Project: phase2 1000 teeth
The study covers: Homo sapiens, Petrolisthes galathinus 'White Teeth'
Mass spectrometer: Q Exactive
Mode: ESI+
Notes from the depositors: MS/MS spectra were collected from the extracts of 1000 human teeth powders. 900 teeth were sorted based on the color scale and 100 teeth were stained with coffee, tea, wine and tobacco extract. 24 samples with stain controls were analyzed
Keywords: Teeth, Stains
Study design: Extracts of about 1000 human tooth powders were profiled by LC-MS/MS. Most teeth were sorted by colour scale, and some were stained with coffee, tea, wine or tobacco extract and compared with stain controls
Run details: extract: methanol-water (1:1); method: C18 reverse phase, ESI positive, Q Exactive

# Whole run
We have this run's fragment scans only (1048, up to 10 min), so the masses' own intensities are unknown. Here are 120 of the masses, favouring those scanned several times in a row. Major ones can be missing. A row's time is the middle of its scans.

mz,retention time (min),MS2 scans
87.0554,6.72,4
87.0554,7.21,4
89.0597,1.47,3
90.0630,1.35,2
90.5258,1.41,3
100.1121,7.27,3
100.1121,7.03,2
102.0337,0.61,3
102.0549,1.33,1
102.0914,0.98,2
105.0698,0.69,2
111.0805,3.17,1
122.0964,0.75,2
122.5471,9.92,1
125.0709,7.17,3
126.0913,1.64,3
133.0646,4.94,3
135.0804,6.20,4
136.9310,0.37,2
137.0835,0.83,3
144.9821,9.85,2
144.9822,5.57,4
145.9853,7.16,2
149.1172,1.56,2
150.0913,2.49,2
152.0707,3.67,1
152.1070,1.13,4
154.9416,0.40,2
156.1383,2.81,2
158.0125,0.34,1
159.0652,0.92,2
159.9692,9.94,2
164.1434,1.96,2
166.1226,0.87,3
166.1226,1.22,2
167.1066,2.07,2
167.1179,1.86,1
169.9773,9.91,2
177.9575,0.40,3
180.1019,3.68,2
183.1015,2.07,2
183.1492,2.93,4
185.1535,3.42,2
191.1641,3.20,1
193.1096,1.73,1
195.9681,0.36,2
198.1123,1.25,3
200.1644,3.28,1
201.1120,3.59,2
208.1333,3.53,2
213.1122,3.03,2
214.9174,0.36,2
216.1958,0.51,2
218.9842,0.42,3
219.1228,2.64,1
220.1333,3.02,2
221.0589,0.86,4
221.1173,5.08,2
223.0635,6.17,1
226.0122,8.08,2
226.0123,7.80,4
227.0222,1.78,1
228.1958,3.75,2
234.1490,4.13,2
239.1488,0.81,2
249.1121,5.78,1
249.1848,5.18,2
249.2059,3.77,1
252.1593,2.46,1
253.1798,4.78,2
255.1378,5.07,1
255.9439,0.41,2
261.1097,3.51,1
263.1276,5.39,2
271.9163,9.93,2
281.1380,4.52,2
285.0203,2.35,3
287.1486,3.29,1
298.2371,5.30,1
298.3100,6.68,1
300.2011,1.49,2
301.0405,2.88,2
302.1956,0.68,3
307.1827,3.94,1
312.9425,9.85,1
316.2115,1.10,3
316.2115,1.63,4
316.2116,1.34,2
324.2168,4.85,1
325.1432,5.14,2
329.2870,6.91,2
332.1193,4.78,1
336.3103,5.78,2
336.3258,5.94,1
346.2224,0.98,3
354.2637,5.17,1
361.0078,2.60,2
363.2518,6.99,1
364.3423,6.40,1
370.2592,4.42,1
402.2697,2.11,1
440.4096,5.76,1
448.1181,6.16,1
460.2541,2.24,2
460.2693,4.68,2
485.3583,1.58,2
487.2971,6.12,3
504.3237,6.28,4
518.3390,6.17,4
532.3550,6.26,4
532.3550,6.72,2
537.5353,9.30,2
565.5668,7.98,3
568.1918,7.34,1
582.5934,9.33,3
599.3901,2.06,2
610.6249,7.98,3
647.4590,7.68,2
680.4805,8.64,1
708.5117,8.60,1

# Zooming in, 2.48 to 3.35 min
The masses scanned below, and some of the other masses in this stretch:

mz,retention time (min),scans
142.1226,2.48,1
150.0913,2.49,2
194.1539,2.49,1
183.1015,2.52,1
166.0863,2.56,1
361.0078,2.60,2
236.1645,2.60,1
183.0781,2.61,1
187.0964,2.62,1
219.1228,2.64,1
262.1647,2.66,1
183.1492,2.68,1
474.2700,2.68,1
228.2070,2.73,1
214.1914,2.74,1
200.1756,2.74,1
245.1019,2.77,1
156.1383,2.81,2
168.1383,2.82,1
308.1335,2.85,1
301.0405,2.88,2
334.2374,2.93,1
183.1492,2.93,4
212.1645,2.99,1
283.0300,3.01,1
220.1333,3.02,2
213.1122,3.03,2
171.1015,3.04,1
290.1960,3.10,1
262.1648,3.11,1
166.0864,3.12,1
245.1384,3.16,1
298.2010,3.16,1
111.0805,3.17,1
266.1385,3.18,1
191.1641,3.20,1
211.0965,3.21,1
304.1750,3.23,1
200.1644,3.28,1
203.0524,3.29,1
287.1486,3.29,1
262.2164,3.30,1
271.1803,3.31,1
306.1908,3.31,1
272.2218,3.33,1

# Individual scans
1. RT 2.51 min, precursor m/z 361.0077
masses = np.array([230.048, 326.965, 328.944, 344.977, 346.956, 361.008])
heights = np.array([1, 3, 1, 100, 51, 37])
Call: Likely inorganic or metal-containing ion. (p = 0.80)

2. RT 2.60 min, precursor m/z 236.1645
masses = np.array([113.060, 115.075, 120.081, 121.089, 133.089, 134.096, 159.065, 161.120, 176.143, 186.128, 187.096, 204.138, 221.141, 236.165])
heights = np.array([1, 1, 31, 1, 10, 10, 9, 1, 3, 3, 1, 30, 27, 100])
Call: Ion C14H22NO2+, likely [M+H]+ of C14H21NO2; structure open. (p = 0.99).
Annotated peaks:
- 113.060: C6H9O2+
- 120.081: C8H10N+
- 134.096: C9H12N+
- 176.143: C12H18N+ loss of C2H4O2
- 186.128: C13H16N+
- 204.138: C13H18NO+ loss of CH4O
- 236.165: C14H22NO2+ (precursor)

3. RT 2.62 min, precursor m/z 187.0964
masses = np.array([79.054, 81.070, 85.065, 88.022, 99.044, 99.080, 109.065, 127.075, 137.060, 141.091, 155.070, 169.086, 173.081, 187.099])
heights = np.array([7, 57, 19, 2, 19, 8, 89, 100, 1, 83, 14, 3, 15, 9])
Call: Composition C9H15O4+; not identified further. (p = 1.00).
Annotated peaks:
- 79.054: C6H7+
- 81.070: C6H9+
- 85.065: C5H9O+
- 99.044: C5H7O2+ loss of C4H8O2
- 99.080: C6H11O+ loss of C3H4O3
- 109.065: C7H9O+ loss of C2H6O3
- 127.075: C7H11O2+ loss of C2H4O2
- 141.091: C8H13O2+ loss of CH2O2
- 155.070: C8H11O3+ loss of CH4O
- 173.081: C8H13O4+ loss of CH2
- 187.099: C9H15O4+ (precursor)

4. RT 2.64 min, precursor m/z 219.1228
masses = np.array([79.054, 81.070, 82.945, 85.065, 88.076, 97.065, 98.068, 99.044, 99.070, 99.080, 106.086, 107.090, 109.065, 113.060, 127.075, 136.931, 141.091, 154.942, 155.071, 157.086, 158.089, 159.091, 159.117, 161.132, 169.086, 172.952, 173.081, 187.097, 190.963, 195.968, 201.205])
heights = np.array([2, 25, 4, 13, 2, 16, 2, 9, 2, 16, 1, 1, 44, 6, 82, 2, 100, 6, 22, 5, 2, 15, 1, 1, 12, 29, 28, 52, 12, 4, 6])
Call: Ion C10H19O5+, likely [M+H]+ of C10H18O5; structure open. (p = 0.94).
Annotated peaks:
- 81.070: C6H9+
- 85.065: C5H9O+
- 97.065: C6H9O+
- 99.044: C5H7O2+
- 99.080: C6H11O+
- 109.065: C7H9O+
- 113.060: C6H9O2+
- 127.075: C7H11O2+ loss of C3H8O3
- 141.091: C8H13O2+ loss of C2H6O3
- 155.071: C8H11O3+
- 157.086: C8H13O3+ loss of C2H6O2
- 169.086: C9H13O3+
- 173.081: C8H13O4+ loss of C2H6O
- 187.097: C9H15O4+ loss of CH4O

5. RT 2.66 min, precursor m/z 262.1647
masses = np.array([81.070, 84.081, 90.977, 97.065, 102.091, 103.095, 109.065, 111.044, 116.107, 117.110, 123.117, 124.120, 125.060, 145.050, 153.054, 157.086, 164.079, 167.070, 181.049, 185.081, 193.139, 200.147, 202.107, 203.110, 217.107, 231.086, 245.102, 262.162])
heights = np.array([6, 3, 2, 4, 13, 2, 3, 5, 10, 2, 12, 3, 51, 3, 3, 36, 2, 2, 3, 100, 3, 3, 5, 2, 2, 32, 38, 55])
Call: By mass alone: 157.086 C8H13O3+, 123.117 C9H15+, 116.107 C6H14NO+, 102.091 C5H12NO+, 81.070 C6H9+.

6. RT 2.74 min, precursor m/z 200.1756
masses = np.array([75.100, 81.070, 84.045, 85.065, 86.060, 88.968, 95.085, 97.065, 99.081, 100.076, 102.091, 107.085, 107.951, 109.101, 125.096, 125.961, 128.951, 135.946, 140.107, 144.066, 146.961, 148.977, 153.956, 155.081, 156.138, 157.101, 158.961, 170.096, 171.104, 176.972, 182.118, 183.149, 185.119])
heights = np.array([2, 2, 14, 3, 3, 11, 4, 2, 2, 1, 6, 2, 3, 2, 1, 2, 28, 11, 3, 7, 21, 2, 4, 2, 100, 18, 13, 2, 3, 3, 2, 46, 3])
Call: Composition C10H22N3O+; not identified further. (p = 0.97).
Annotated peaks:
- 84.045: C4H6NO+
- 102.091: C5H12NO+ loss of C5H10N2
- 156.138: C9H18NO+ loss of CH4N2
- 183.149: C10H19N2O+ loss of NH3

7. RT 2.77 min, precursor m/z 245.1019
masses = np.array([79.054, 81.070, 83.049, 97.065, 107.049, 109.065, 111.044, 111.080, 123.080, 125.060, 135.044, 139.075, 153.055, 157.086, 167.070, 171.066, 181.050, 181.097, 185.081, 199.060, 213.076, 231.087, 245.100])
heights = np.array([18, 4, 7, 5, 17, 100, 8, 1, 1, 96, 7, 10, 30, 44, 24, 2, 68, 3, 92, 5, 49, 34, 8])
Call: Composition C11H17O6+; not identified further. (p = 1.00).
Annotated peaks:
- 79.054: C6H7+
- 81.070: C6H9+
- 83.049: C5H7O+
- 97.065: C6H9O+
- 107.049: C7H7O+
- 109.065: C7H9O+
- 111.044: C6H7O2+
- 125.060: C7H9O2+
- 135.044: C8H7O2+
- 139.075: C8H11O2+
- 153.055: C8H9O3+ loss of C3H8O3
- 157.086: C8H13O3+ loss of C3H4O3
- 167.070: C9H11O3+ loss of C2H6O3
- 181.050: C9H9O4+
- 185.081: C9H13O4+ loss of C2H4O2
- 199.060: C9H11O5+ loss of C2H6O
- 213.076: C10H13O5+ loss of CH4O
- 231.087: C10H15O6+ loss of CH2
- 245.100: C11H17O6+ (precursor)

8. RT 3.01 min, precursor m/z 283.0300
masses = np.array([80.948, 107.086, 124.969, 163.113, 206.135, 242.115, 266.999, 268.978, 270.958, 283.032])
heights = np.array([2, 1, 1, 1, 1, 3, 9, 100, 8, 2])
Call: Likely inorganic or metal-containing ion. (p = 0.80)

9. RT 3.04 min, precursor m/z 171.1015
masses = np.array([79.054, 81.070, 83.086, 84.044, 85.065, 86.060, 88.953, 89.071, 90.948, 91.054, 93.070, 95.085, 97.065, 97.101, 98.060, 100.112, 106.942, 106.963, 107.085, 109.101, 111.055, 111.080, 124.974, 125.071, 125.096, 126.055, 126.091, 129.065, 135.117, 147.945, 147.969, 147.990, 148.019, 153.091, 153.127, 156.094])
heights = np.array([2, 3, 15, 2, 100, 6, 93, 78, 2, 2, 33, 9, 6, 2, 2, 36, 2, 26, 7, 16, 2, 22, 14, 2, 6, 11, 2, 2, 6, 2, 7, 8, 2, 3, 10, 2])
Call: Ion C9H15O3+, likely [M+H]+ of C9H14O3; structure open.

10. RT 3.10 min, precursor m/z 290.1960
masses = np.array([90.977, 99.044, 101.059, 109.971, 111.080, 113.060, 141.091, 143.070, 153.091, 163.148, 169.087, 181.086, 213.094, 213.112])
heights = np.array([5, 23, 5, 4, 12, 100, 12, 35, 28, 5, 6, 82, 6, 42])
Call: Ion C14H28NO5+, likely [M+NH4]+ of C14H24O5; structure open. (p = 0.84).
Annotated peaks:
- 99.044: C5H7O2+
- 101.059: C5H9O2+
- 111.080: C7H11O+
- 113.060: C6H9O2+
- 141.091: C8H13O2+
- 143.070: C7H11O3+
- 153.091: C9H13O2+
- 163.148: C12H19+
- 213.112: C11H17O4+

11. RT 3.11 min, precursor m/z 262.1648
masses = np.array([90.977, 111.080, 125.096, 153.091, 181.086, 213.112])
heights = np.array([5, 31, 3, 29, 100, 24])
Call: Composition C12H24NO5+; not identified further. (p = 1.00).
Annotated peaks:
- 111.080: C7H11O+
- 153.091: C9H13O2+
- 181.086: C10H13O3+
- 213.112: C11H17O4+

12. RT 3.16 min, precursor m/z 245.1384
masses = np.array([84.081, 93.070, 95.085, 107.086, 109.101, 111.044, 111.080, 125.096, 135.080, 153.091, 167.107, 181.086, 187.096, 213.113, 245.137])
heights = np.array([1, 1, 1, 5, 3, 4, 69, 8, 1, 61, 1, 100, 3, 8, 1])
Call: Ion C12H21O5+, likely [M+H]+ of C12H20O5; structure open. (p = 0.92).
Annotated peaks:
- 107.086: C8H11+
- 111.080: C7H11O+
- 125.096: C8H13O+
- 153.091: C9H13O2+ loss of C3H8O3
- 181.086: C10H13O3+
- 213.113: C11H17O4+ loss of CH4O
- 245.137: C12H21O5+ (precursor)

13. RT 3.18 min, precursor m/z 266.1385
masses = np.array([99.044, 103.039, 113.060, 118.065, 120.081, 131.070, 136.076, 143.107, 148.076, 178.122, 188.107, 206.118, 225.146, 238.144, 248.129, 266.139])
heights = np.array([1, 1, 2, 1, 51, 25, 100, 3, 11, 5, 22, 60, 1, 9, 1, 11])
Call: Composition C14H20NO4+; not identified further. (p = 1.00).
Annotated peaks:
- 120.081: C8H10N+
- 131.070: C6H11O3+
- 136.076: C8H10NO+
- 148.076: C9H10NO+
- 178.122: C11H16NO+ loss of C3H4O3
- 188.107: C12H14NO+ loss of C2H6O3
- 206.118: C12H16NO2+ loss of C2H4O2
- 238.144: C13H20NO3+ loss of CO
- 266.139: C14H20NO4+ (precursor)

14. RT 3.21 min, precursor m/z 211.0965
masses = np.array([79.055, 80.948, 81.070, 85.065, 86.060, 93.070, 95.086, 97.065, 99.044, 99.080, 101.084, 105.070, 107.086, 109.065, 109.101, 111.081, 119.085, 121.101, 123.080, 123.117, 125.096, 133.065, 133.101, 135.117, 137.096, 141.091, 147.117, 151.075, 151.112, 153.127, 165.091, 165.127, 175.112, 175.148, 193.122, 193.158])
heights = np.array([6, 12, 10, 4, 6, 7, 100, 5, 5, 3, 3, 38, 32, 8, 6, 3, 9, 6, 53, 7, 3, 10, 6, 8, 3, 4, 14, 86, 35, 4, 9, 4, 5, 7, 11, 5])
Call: Ion C11H15O4+, likely [M+H]+ of C11H14O4; structure open. (p = 0.74).
Annotated peaks:
- 79.055: C6H7+
- 81.070: C6H9+
- 85.065: C5H9O+
- 93.070: C7H9+
- 95.086: C7H11+
- 97.065: C6H9O+
- 99.044: C5H7O2+
- 105.070: C8H9+
- 107.086: C8H11+
- 109.065: C7H9O+
- 109.101: C8H13+
- 119.085: C9H11+ loss of C2H4O4
- 121.101: C9H13+ loss of C2H2O4
- 123.080: C8H11O+ loss of C3H4O3
- 123.117: C9H15+ loss of C2O4
- 133.065: C9H9O+ loss of C2H6O3
- 133.101: C10H13+ loss of CH2O4
- 151.075: C9H11O2+ loss of C2H4O2
- 165.091: C10H13O2+ loss of CH2O2

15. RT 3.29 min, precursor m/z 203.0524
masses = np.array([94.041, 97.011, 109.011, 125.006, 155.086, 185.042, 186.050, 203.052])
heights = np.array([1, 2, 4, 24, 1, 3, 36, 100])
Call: Diphenylsulfoxide, C12H10OS, [M+H]+, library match (level 2). SMILES O=S(c1ccccc1)c1ccccc1 Stereochemistry is not determined. (Benzene and substituted derivatives).
Annotated peaks:
- 97.011: C5H5S+
- 109.011: C6H5S+ loss of C6H6O
- 125.006: C6H5OS+ loss of C6H6
- 155.086: C12H11+ loss of OS
- 185.042: C12H9S+ loss of H2O
- 186.050: C12H10S+•
- 203.052: C12H11OS+ (precursor)

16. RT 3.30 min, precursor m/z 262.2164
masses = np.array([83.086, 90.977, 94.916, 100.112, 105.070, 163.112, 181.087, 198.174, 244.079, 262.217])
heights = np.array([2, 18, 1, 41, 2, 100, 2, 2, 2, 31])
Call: Ion C17H28NO+, likely [M+H]+ of C17H27NO; structure open. (p = 0.98).
Candidates for C17H27NO [M+H]+, with the chance of each:
- 4-tert-butyl-2-[(cyclohexylamino)methyl]phenol, CC(C)(C)c1ccc(O)c(CNC2CCCCC2)c1, p=39%
- Cc1cc(CNC2CCCCC2)c(O)c(C(C)C)c1 (in silico), p=4%
- not listed, p=57%
Annotated peaks:
- 100.112: C6H14N+
- 163.112: C11H15O+ loss of C6H13N
- 262.217: C17H28NO+ (precursor)

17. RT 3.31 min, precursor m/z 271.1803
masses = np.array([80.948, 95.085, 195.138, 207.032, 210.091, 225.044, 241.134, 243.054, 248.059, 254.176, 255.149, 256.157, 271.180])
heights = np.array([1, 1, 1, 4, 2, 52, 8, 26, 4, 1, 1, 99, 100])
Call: Likely siloxane background ion. (p = 0.95)

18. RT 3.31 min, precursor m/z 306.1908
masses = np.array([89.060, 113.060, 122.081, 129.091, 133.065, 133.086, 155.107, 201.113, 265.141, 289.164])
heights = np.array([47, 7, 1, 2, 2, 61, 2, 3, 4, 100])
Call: Tentative composition C14H28NO6+. (p = 0.80).
Annotated peaks:
- 89.060: C4H9O2+
- 113.060: C6H9O2+
- 133.086: C6H13O3+
- 289.164: C14H25O6+ loss of NH3

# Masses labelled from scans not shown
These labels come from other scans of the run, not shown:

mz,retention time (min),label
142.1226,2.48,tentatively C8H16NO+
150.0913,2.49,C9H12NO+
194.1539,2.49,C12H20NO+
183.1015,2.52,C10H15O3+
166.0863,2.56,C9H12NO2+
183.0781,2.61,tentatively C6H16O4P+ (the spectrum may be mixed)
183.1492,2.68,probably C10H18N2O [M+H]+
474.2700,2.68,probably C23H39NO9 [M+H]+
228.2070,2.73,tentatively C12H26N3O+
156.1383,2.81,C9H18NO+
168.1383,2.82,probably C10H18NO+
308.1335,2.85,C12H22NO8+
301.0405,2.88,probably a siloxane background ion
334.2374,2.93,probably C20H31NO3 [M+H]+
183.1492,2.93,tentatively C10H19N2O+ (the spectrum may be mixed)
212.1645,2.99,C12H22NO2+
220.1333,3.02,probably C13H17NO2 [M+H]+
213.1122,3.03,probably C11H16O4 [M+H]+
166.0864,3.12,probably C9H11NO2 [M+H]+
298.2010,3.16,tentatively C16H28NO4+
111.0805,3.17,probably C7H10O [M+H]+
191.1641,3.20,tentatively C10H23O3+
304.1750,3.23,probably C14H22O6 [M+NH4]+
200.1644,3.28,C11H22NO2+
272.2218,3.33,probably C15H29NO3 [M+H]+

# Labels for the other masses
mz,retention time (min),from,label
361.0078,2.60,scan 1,probably an inorganic or metal-containing ion
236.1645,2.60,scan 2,probably C14H21NO2 [M+H]+
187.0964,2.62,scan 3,C9H15O4+
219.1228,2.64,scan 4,probably C10H18O5 [M+H]+
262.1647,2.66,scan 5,unknown
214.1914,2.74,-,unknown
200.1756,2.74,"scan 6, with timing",probably [M+NH4]+ of the molecule that gives 183.1492 (C10H18N2O)
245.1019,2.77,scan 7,C11H17O6+
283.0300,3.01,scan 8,probably an inorganic or metal-containing ion
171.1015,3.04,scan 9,probably C9H14O3 [M+H]+
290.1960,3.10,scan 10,probably C14H24O5 [M+NH4]+
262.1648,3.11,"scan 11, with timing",probably [M+NH4]+ of the molecule that gives 245.1384 (C12H20O5)
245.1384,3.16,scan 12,probably C12H20O5 [M+H]+
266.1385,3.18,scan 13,C14H20NO4+
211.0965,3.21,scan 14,probably C11H14O4 [M+H]+
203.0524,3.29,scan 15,"putatively Diphenylsulfoxide, C12H10OS [M+H]+, usually a lab contaminant"
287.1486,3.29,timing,probably [M+H]+ of the molecule that gives 304.1750 (C14H22O6)
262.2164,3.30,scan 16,probably C17H27NO [M+H]+
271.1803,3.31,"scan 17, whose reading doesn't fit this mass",unknown
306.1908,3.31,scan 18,tentatively C14H28NO6+

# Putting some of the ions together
- At 2.68 min, 2 masses probably come from one molecule, C10H18N2O: 183.1492 [M+H]+ and 200.1756 [M+NH4]+.
- At 3.16 min, 2 masses probably come from one molecule, C12H20O5: 245.1384 [M+H]+ and 262.1648 [M+NH4]+.
- At 3.23 min, 2 masses probably come from one molecule, C14H22O6: 304.1750 [M+NH4]+ and 287.1486 [M+H]+.